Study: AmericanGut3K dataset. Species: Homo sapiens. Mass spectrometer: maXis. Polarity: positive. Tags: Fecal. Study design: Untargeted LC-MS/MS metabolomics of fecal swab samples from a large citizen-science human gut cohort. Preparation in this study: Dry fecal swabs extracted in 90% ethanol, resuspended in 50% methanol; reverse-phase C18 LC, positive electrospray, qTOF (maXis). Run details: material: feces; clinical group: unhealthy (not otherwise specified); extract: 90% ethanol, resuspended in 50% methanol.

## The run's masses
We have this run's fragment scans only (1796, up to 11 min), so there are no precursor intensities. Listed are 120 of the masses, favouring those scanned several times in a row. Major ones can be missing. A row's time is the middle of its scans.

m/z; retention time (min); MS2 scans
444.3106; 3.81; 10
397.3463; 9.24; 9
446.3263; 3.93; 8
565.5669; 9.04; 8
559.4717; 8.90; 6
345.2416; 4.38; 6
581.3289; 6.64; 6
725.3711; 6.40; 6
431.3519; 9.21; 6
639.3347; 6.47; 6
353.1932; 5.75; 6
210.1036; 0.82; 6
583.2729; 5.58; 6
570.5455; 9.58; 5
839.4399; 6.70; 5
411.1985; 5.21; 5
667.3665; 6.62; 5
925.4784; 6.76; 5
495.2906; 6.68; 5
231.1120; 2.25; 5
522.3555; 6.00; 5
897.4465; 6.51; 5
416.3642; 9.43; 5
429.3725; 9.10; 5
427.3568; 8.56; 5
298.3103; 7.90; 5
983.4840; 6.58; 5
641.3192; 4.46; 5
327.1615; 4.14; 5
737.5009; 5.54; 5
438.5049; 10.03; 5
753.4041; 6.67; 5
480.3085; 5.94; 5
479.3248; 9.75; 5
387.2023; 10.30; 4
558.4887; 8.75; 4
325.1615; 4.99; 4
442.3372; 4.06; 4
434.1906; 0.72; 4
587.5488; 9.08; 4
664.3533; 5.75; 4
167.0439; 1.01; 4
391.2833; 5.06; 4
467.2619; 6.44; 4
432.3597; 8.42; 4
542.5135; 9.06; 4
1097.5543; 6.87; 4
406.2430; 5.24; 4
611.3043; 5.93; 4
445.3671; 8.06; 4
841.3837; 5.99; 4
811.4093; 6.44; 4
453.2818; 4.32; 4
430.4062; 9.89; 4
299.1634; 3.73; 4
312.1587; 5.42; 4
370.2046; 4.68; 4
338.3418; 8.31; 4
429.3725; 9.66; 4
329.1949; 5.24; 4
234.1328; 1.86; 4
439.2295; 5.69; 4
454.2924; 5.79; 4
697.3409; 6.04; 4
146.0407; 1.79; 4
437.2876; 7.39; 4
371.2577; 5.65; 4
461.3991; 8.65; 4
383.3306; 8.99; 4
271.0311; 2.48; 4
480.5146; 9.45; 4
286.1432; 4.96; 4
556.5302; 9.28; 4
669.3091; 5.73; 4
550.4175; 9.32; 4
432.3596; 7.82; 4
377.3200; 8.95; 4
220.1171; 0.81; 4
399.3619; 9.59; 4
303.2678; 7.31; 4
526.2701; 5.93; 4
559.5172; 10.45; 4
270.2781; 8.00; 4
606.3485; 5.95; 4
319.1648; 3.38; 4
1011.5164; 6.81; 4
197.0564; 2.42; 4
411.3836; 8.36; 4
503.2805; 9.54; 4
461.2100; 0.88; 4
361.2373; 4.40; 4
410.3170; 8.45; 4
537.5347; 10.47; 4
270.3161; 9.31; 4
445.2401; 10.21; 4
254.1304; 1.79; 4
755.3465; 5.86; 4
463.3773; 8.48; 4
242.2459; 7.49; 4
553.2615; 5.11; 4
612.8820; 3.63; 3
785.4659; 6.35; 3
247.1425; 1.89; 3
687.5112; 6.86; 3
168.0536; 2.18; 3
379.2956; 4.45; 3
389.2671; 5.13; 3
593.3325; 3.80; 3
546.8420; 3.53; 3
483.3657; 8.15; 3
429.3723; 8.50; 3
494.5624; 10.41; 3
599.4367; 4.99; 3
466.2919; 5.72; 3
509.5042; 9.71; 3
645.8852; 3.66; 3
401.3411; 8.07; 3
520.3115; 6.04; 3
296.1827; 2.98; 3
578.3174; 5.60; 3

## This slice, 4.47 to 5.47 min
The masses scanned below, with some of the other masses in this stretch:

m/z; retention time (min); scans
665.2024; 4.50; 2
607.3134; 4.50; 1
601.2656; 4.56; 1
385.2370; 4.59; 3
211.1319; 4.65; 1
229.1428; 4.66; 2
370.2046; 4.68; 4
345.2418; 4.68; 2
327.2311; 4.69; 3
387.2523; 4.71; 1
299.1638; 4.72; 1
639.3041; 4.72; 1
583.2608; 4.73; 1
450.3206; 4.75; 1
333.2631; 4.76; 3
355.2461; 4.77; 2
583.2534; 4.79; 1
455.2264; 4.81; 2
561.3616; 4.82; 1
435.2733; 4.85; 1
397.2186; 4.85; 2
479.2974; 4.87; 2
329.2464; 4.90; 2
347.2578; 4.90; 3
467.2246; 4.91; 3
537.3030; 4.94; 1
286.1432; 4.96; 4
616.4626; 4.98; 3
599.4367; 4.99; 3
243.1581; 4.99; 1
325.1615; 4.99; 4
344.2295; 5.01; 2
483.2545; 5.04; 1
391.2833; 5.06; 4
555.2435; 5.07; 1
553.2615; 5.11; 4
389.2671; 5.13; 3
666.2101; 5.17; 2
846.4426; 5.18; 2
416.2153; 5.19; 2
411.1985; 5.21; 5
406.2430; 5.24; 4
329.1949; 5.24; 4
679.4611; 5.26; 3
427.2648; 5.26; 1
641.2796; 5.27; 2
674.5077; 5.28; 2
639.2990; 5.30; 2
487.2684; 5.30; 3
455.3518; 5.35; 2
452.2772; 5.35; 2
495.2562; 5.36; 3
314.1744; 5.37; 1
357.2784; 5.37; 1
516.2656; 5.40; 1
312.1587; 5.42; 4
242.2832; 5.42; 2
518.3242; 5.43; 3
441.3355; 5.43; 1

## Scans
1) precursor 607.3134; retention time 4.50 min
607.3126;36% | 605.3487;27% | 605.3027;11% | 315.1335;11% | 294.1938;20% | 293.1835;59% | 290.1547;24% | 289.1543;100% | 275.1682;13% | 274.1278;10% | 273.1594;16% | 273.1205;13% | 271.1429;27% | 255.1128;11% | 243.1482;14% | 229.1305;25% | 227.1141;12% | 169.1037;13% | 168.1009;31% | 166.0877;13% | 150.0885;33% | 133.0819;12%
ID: Best ion formula, uncertain: C33H43N4O7+.
Annotated peaks:
168.1009 C9H14NO2+
227.1141 C9H15N4O3+
243.1482 C15H19N2O+
255.1128 C15H15N2O2+
271.1429 C16H19N2O2+
273.1594 C16H21N2O2+
274.1278 C12H20NO6+
289.1543 C16H21N2O3+
290.1547 C20H20NO+
293.1835 C16H25N2O3+
294.1938 C16H26N2O3+•
315.1335 C17H19N2O4+
607.3126 C33H43N4O7+ (precursor)

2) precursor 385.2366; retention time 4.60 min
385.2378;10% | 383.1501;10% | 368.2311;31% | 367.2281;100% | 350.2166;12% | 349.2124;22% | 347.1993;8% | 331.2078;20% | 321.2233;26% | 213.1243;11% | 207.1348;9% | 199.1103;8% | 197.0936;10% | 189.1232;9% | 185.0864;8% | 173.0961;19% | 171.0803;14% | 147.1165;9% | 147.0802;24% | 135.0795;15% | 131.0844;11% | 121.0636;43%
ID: Likely formula C24H32O4 ([M+H]+, ion C24H33O4+).
Annotated peaks:
121.0636 C8H9O+
131.0844 C10H11+
135.0795 C9H11O+
147.0802 C10H11O+
147.1165 C11H15+
171.0803 C12H11O+
173.0961 C12H13O+
199.1103 C14H15O+
367.2281 C24H31O3+
385.2378 C24H33O4+ (precursor)
Candidates for C24H32O4 [M+H]+, with the chance of each:
CC(CCC(=O)O)C1CCC2C3CCC4=CC(=O)C=CC4(C)C3CC(=O)C12C (29%)
CC12C=CC(=O)C=C1CCC1C2CCC2(C)C1C1CCC1C2(O)CCC(=O)O (7%)
something else (64%)

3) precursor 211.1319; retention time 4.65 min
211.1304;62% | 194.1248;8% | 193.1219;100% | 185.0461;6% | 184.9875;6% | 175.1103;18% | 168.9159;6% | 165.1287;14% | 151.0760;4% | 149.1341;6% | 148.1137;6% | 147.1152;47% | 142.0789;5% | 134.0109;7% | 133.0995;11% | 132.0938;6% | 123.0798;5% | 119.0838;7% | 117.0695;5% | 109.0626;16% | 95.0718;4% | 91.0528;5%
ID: Mass differences fit H2O to 193.1219, 2 H2O to 175.1103, CH2O2 + H2O to 147.1152.

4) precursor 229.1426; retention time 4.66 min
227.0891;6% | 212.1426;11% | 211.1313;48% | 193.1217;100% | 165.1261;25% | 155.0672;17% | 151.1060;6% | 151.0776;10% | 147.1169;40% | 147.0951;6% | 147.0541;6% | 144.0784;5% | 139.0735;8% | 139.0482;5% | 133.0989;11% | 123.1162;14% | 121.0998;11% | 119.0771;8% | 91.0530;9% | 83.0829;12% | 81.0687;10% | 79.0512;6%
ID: Best ion formula, uncertain: C12H21O4+. This ion alone may not settle the call.
Annotated peaks:
81.0687 C6H9+
91.0530 C7H7+
123.1162 C9H15+
147.1169 C11H15+
165.1261 C11H17O+
193.1217 C12H17O2+
211.1313 C12H19O3+

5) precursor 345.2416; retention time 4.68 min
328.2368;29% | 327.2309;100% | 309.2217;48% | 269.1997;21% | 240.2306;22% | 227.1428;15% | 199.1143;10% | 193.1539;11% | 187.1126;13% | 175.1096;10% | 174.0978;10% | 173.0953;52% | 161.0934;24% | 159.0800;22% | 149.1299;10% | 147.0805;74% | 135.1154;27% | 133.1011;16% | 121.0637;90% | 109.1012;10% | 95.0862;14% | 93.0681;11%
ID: Likely formula C22H32O3 ([M+H]+, ion C22H33O3+). Likely class: Steroids and steroid derivatives.
Annotated peaks:
95.0862 C7H11+
109.1012 C8H13+
121.0637 C8H9O+
133.1011 C10H13+
147.0805 C10H11O+
159.0800 C11H11O+
173.0953 C12H13O+
187.1126 C13H15O+
227.1428 C16H19O+
309.2217 C22H29O+
327.2309 C22H31O2+

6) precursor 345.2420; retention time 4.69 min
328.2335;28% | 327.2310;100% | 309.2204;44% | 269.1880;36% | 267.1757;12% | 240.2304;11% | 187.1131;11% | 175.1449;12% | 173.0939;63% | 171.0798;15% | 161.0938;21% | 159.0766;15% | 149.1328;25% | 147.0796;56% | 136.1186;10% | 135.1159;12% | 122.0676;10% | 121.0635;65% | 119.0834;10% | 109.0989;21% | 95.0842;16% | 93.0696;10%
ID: Likely formula C22H32O3 ([M+H]+, ion C22H33O3+). Likely class: Steroids and steroid derivatives.
Annotated peaks:
93.0696 C7H9+
121.0635 C8H9O+
135.1159 C10H15+
147.0796 C10H11O+
149.1328 C11H17+
171.0798 C12H11O+
269.1880 C19H25O+
309.2204 C22H29O+
327.2310 C22H31O2+

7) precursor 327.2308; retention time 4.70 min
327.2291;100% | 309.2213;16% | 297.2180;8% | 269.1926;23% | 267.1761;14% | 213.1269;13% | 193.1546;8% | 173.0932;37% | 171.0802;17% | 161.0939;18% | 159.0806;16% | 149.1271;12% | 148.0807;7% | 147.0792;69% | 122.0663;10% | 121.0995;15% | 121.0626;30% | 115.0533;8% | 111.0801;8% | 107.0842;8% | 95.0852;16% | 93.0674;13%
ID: Likely formula C22H30O2 ([M+H]+, ion C22H31O2+).

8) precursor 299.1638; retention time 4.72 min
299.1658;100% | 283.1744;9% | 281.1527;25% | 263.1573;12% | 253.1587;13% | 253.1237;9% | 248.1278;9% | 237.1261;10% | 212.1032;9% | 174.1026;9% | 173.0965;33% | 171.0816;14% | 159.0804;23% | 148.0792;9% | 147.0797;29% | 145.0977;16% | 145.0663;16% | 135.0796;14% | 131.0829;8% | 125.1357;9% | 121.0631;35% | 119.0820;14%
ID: Composition C19H23O3+; not identified further.

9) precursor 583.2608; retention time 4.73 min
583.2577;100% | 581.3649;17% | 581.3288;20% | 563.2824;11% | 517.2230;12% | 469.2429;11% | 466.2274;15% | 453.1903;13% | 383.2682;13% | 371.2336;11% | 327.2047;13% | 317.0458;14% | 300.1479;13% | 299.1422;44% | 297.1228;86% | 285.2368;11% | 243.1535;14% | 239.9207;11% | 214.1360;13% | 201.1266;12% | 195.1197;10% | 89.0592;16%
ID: By mass alone: 89.0592 C4H9O2+.

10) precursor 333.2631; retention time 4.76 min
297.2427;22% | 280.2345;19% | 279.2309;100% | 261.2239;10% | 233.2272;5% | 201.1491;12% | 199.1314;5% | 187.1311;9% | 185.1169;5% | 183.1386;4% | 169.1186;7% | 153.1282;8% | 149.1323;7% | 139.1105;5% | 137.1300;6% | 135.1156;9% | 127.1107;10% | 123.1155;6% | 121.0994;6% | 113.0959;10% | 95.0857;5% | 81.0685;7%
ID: Likely formula C18H36O5 ([M+H]+, ion C18H37O5+). Likely class: Fatty Acyls.
Annotated peaks:
95.0857 C7H11+
113.0959 C7H13O+
127.1107 C8H15O+
135.1156 C10H15+
139.1105 C9H15O+
149.1323 C11H17+
183.1386 C11H19O2+
201.1491 C11H21O3+
233.2272 C17H29+
279.2309 C18H31O2+
297.2427 C18H33O3+
Candidates for C18H36O5 [M+H]+, with the chance of each:
10,11,12-trihydroxyoctadecanoic acid, CCCCCCC(O)C(O)C(O)CCCCCCCCC(=O)O (9%)
9,11,12-trihydroxyoctadecanoic acid, CCCCCCC(O)C(O)CC(O)CCCCCCCC(=O)O (4%)
9,10,12-trihydroxyoctadecanoic acid, CCCCCCC(O)CC(O)C(O)CCCCCCCC(=O)O (4%)
Isophloionolic acid, O=C(O)CCCCCCCC(O)C(O)CCCCCCCCO (3%)
something else (80%)

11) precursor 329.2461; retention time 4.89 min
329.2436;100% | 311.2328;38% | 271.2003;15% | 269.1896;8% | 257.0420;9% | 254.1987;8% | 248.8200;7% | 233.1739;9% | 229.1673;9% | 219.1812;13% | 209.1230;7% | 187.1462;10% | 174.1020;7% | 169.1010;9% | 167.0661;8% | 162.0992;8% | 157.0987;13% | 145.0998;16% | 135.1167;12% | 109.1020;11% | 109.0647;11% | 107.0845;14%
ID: By mass alone: 169.1010 C13H13+, 135.1167 C10H15+, 107.0845 C8H11+.

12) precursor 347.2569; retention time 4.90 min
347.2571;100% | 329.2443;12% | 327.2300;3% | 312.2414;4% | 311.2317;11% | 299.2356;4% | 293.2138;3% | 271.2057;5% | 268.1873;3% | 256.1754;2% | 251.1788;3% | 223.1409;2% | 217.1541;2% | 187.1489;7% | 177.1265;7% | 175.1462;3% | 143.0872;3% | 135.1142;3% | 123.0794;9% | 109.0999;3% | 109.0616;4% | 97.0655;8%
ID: Likely formula C22H34O3 ([M+H]+, ion C22H35O3+).

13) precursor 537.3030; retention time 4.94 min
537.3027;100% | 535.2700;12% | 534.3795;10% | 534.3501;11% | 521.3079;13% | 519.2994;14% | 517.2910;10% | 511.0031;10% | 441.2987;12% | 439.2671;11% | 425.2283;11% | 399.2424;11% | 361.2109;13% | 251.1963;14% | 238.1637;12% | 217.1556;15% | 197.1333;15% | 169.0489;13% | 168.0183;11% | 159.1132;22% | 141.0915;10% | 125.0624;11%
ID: Best ion formula, uncertain: C27H46NaO9+.

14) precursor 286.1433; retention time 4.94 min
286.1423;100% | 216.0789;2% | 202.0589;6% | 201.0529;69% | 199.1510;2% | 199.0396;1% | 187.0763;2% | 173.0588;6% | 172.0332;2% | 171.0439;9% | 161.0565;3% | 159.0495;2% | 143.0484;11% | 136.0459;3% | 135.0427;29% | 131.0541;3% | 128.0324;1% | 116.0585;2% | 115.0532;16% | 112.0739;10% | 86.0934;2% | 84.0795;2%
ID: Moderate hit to Piperine, C1CCN(C(=O)C=CC=Cc2ccc3c(c2)OCO3)CC1; C17H19NO3 as [M+H]+. The formula is firmer than the structure.
Annotated peaks:
115.0532 C9H7+
135.0427 C8H7O2+
143.0484 C10H7O+
171.0439 C11H7O2+
173.0588 C11H9O2+
201.0529 C12H9O3+
286.1423 C17H20NO3+ (precursor)

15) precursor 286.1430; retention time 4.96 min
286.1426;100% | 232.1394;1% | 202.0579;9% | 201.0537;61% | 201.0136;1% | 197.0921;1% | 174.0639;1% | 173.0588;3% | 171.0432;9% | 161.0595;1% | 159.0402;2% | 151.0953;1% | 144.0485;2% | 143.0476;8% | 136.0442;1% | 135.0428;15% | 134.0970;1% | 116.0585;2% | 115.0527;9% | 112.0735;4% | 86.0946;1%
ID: Neutral formula C17H19NO3 ([M+H]+); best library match Piperine, SMILES O=C(C=CC=Cc1ccc2c(c1)OCO2)N1CCCCC1. Compound class: Alkaloids and derivatives.
Annotated peaks:
135.0428 C8H7O2+
171.0432 C11H7O2+
173.0588 C11H9O2+ from *C=CC=Cc1ccc2c(c1)OCO2
201.0537 C12H9O3+ from *C(=O)C=CC=Cc1ccc2c(c1)OCO2
286.1426 C17H20NO3+ (precursor)

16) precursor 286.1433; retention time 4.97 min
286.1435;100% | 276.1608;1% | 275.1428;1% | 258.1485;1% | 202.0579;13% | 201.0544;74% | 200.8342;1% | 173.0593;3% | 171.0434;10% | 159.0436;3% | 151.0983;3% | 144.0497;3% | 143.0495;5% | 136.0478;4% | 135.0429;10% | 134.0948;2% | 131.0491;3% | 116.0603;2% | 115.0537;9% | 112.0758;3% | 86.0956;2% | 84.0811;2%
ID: [M+H]+, C17H19NO3, c1cc2c(cc1C=CC=CC(=O)N1CCCCC1)OCO2, Piperine [level 2].
Annotated peaks:
84.0811 C5H10N+ tetrahydropyridinium (piperidine type)
86.0956 C5H12N+ from *N1CCCCC1
112.0758 C6H10NO+ from *C(=O)N1CCCCC1
115.0537 C9H7+
135.0429 C8H7O2+
143.0495 C10H7O+
159.0436 C10H7O2+
171.0434 C11H7O2+
173.0593 C11H9O2+ from *C=CC=Cc1ccc2c(c1)OCO2
201.0544 C12H9O3+ from *C(=O)C=CC=Cc1ccc2c(c1)OCO2
286.1435 C17H20NO3+ (precursor)

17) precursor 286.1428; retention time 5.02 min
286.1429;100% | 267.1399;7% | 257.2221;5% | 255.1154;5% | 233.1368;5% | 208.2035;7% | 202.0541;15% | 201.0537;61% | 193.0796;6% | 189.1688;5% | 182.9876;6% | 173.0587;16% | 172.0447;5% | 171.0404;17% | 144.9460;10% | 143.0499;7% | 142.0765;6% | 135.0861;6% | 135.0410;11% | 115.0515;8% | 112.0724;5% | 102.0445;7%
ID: Composition C17H20NO3+; not identified further. Likely class: Benzodioxoles.
Annotated peaks:
143.0499 C10H7O+
173.0587 C11H9O2+
201.0537 C12H9O3+
286.1429 C17H20NO3+ (precursor)

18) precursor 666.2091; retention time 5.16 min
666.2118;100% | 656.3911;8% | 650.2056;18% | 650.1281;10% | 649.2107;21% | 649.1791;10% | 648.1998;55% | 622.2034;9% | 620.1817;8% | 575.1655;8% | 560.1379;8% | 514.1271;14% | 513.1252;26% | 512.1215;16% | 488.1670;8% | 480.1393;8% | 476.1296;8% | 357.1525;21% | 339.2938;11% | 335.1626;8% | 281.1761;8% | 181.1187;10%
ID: Mass differences fit NH3 to 649.1791, H2O to 648.1998. Formula candidates: C22H41N3O18P+ 0.31.

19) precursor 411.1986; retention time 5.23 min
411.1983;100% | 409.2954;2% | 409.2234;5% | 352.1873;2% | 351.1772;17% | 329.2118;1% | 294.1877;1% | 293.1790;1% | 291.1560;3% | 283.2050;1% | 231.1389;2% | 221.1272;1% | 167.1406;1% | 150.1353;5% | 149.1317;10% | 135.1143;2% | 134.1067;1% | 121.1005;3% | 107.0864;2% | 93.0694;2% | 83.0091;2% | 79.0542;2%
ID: Likely formula C19H32O8 ([M+Na]+, ion C19H32NaO8+).
Annotated peaks:
79.0542 C6H7+
83.0091 C2H4NaO2+
93.0694 C7H9+
121.1005 C9H13+
149.1317 C11H17+
167.1406 C9H20NaO+
291.1560 C15H24NaO4+
351.1772 C17H28NaO6+
352.1873 C19H28O6+•
411.1983 C19H32NaO8+ (precursor)

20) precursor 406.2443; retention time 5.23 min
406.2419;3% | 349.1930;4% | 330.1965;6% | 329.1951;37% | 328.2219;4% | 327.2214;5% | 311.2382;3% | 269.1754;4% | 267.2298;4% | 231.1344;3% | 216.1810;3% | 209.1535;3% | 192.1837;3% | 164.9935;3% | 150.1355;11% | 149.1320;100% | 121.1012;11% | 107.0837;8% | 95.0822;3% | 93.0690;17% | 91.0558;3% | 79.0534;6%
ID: Appears at about the same time as scan 19, and the two masses fit one molecule, C19H32O8, as [M+Na]+ there and [M+NH4]+ here. That would make the ion C19H36NO8+.
Annotated peaks:
79.0534 C6H7+
93.0690 C7H9+
121.1012 C9H13+
149.1320 C11H17+
269.1754 C15H25O4+
329.1951 C17H29O6+
406.2419 C19H36NO8+ (precursor)

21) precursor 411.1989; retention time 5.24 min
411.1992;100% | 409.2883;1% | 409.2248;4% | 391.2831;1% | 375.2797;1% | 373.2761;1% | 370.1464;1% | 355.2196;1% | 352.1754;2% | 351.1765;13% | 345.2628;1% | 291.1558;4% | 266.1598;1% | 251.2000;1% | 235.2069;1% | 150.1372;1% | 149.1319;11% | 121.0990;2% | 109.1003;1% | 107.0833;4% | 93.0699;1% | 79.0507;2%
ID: Likely formula C19H32O8 ([M+Na]+, ion C19H32NaO8+). Likely class: Carboxylic acids and derivatives.
Annotated peaks:
93.0699 C7H9+
109.1003 C8H13+
149.1319 C11H17+
251.2000 C16H27O2+
291.1558 C15H24NaO4+
351.1765 C17H28NaO6+
411.1992 C19H32NaO8+ (precursor)

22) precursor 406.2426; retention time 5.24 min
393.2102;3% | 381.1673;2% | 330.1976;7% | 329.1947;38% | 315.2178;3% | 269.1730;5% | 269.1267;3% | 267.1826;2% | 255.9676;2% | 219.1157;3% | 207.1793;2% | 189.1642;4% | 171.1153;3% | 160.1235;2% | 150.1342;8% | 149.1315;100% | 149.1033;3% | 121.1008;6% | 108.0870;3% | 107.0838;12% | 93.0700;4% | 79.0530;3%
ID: Comes out with scan 19, and the two masses fit one molecule, C19H32O8, as [M+Na]+ there and [M+NH4]+ here. The ion is then C19H36NO8+.
Annotated peaks:
93.0700 C7H9+
121.1008 C9H13+
149.1315 C11H17+
189.1642 C14H21+
269.1730 C15H25O4+
329.1947 C17H29O6+

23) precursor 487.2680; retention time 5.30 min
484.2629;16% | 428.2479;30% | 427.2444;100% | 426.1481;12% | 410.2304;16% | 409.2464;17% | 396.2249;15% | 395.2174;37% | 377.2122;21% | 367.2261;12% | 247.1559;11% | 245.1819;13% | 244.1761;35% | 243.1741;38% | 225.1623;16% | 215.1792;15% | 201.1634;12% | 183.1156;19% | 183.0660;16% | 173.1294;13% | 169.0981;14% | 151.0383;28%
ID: Best ion formula, uncertain: C28H39O7+.
Annotated peaks:
151.0383 C8H7O3+
183.1156 C14H15+
201.1634 C15H21+
215.1792 C16H23+
225.1623 C17H21+
243.1741 C17H23O+
367.2261 C24H31O3+
377.2122 C25H29O3+
410.2304 C22H34O7+•
427.2444 C26H35O5+

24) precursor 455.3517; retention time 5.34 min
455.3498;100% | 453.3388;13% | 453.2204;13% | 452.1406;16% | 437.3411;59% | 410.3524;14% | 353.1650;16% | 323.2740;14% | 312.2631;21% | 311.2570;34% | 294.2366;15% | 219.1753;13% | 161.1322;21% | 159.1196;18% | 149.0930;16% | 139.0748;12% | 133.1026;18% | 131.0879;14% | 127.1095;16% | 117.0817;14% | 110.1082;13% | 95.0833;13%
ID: Composition C30H47O3+; not identified further.

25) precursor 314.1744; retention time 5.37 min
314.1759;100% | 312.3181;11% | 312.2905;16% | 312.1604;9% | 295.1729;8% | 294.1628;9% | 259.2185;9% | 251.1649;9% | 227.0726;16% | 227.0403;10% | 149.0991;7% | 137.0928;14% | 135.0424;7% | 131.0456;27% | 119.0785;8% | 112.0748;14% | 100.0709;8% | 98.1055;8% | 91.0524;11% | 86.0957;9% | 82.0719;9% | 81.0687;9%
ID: Best ion formula, uncertain: C19H24NO3+. This scan alone may not settle the call.

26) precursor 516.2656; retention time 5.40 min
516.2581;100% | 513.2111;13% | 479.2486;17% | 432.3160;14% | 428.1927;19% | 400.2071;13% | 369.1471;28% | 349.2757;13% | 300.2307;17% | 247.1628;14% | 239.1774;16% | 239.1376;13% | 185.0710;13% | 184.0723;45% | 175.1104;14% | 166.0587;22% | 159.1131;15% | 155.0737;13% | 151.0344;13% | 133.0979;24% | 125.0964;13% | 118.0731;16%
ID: By mass alone: 125.0964 C8H13O+.

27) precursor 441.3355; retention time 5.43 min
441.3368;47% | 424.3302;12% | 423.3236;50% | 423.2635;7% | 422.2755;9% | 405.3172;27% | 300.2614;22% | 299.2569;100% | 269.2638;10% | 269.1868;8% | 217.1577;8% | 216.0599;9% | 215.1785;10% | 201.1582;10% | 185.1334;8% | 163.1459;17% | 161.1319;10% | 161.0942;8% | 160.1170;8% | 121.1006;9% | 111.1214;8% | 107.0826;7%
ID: Composition C29H45O3+; not identified further.
Annotated peaks:
121.1006 C9H13+
161.1319 C12H17+
215.1785 C16H23+
217.1577 C15H21O+
299.2569 C18H35O3+
423.3236 C29H43O2+
424.3302 C29H44O2+•
441.3368 C29H45O3+ (precursor)

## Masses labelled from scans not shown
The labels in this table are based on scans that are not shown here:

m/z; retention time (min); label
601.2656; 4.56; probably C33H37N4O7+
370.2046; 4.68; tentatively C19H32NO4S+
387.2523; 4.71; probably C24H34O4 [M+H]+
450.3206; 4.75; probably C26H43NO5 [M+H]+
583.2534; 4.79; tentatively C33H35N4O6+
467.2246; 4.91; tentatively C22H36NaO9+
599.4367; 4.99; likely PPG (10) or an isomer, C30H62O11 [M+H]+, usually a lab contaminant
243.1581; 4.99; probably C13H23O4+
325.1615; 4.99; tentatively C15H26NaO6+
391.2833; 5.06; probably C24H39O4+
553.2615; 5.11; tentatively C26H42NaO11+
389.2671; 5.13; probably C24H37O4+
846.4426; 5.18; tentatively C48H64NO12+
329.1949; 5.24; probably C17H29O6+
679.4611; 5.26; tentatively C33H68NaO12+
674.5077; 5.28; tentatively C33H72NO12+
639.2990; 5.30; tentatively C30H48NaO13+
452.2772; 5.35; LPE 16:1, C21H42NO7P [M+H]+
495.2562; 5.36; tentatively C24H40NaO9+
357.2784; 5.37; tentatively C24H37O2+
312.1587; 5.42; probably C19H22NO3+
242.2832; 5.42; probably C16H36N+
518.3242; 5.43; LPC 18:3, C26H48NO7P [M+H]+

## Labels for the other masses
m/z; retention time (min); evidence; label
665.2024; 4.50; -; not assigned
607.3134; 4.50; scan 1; tentatively C33H43N4O7+
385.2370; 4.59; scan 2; probably C24H32O4 [M+H]+
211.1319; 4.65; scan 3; not assigned
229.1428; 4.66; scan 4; tentatively C12H21O4+
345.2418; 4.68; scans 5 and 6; probably C22H32O3 [M+H]+
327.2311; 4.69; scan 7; probably C22H30O2 [M+H]+
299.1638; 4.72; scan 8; probably C19H23O3+
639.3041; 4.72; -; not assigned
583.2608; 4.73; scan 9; not assigned
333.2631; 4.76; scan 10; probably C18H36O5 [M+H]+
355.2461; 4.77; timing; probably [M+Na]+ of the molecule that gives 333.2631 (C18H36O5)
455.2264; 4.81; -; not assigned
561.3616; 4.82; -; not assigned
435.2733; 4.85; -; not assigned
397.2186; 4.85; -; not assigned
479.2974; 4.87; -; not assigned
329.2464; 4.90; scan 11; not assigned
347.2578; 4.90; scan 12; probably C22H34O3 [M+H]+
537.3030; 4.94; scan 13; tentatively C27H46NaO9+
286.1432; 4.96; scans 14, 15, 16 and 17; putatively Piperine, C17H19NO3 [M+H]+
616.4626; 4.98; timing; probably [M+NH4]+ of the molecule that gives 599.4367 (likely PPG (10) or an isomer), usually a lab contaminant
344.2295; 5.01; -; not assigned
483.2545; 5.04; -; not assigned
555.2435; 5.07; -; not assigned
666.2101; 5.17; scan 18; not assigned
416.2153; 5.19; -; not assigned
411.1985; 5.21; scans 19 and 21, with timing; probably [M+Na]+ of the molecule that gives 406.2430 (C19H32O8)
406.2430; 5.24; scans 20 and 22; probably C19H32O8 [M+NH4]+
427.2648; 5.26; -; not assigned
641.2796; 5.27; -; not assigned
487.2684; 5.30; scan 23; tentatively C28H39O7+
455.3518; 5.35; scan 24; probably C30H47O3+
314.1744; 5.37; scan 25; tentatively C19H24NO3+
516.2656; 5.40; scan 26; not assigned
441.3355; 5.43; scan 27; C29H45O3+

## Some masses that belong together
- At 4.76 min, 2 masses probably come from one molecule, C18H36O5: 333.2631 [M+H]+ and 355.2461 [M+Na]+.
- At 4.99 min, 2 masses probably come from one molecule, likely PPG (10) or an isomer (C30H62O11), usually a lab contaminant: 599.4367 [M+H]+ and 616.4626 [M+NH4]+.
- At 5.24 min, 2 masses probably come from one molecule, C19H32O8: 406.2430 [M+NH4]+ and 411.1985 [M+Na]+.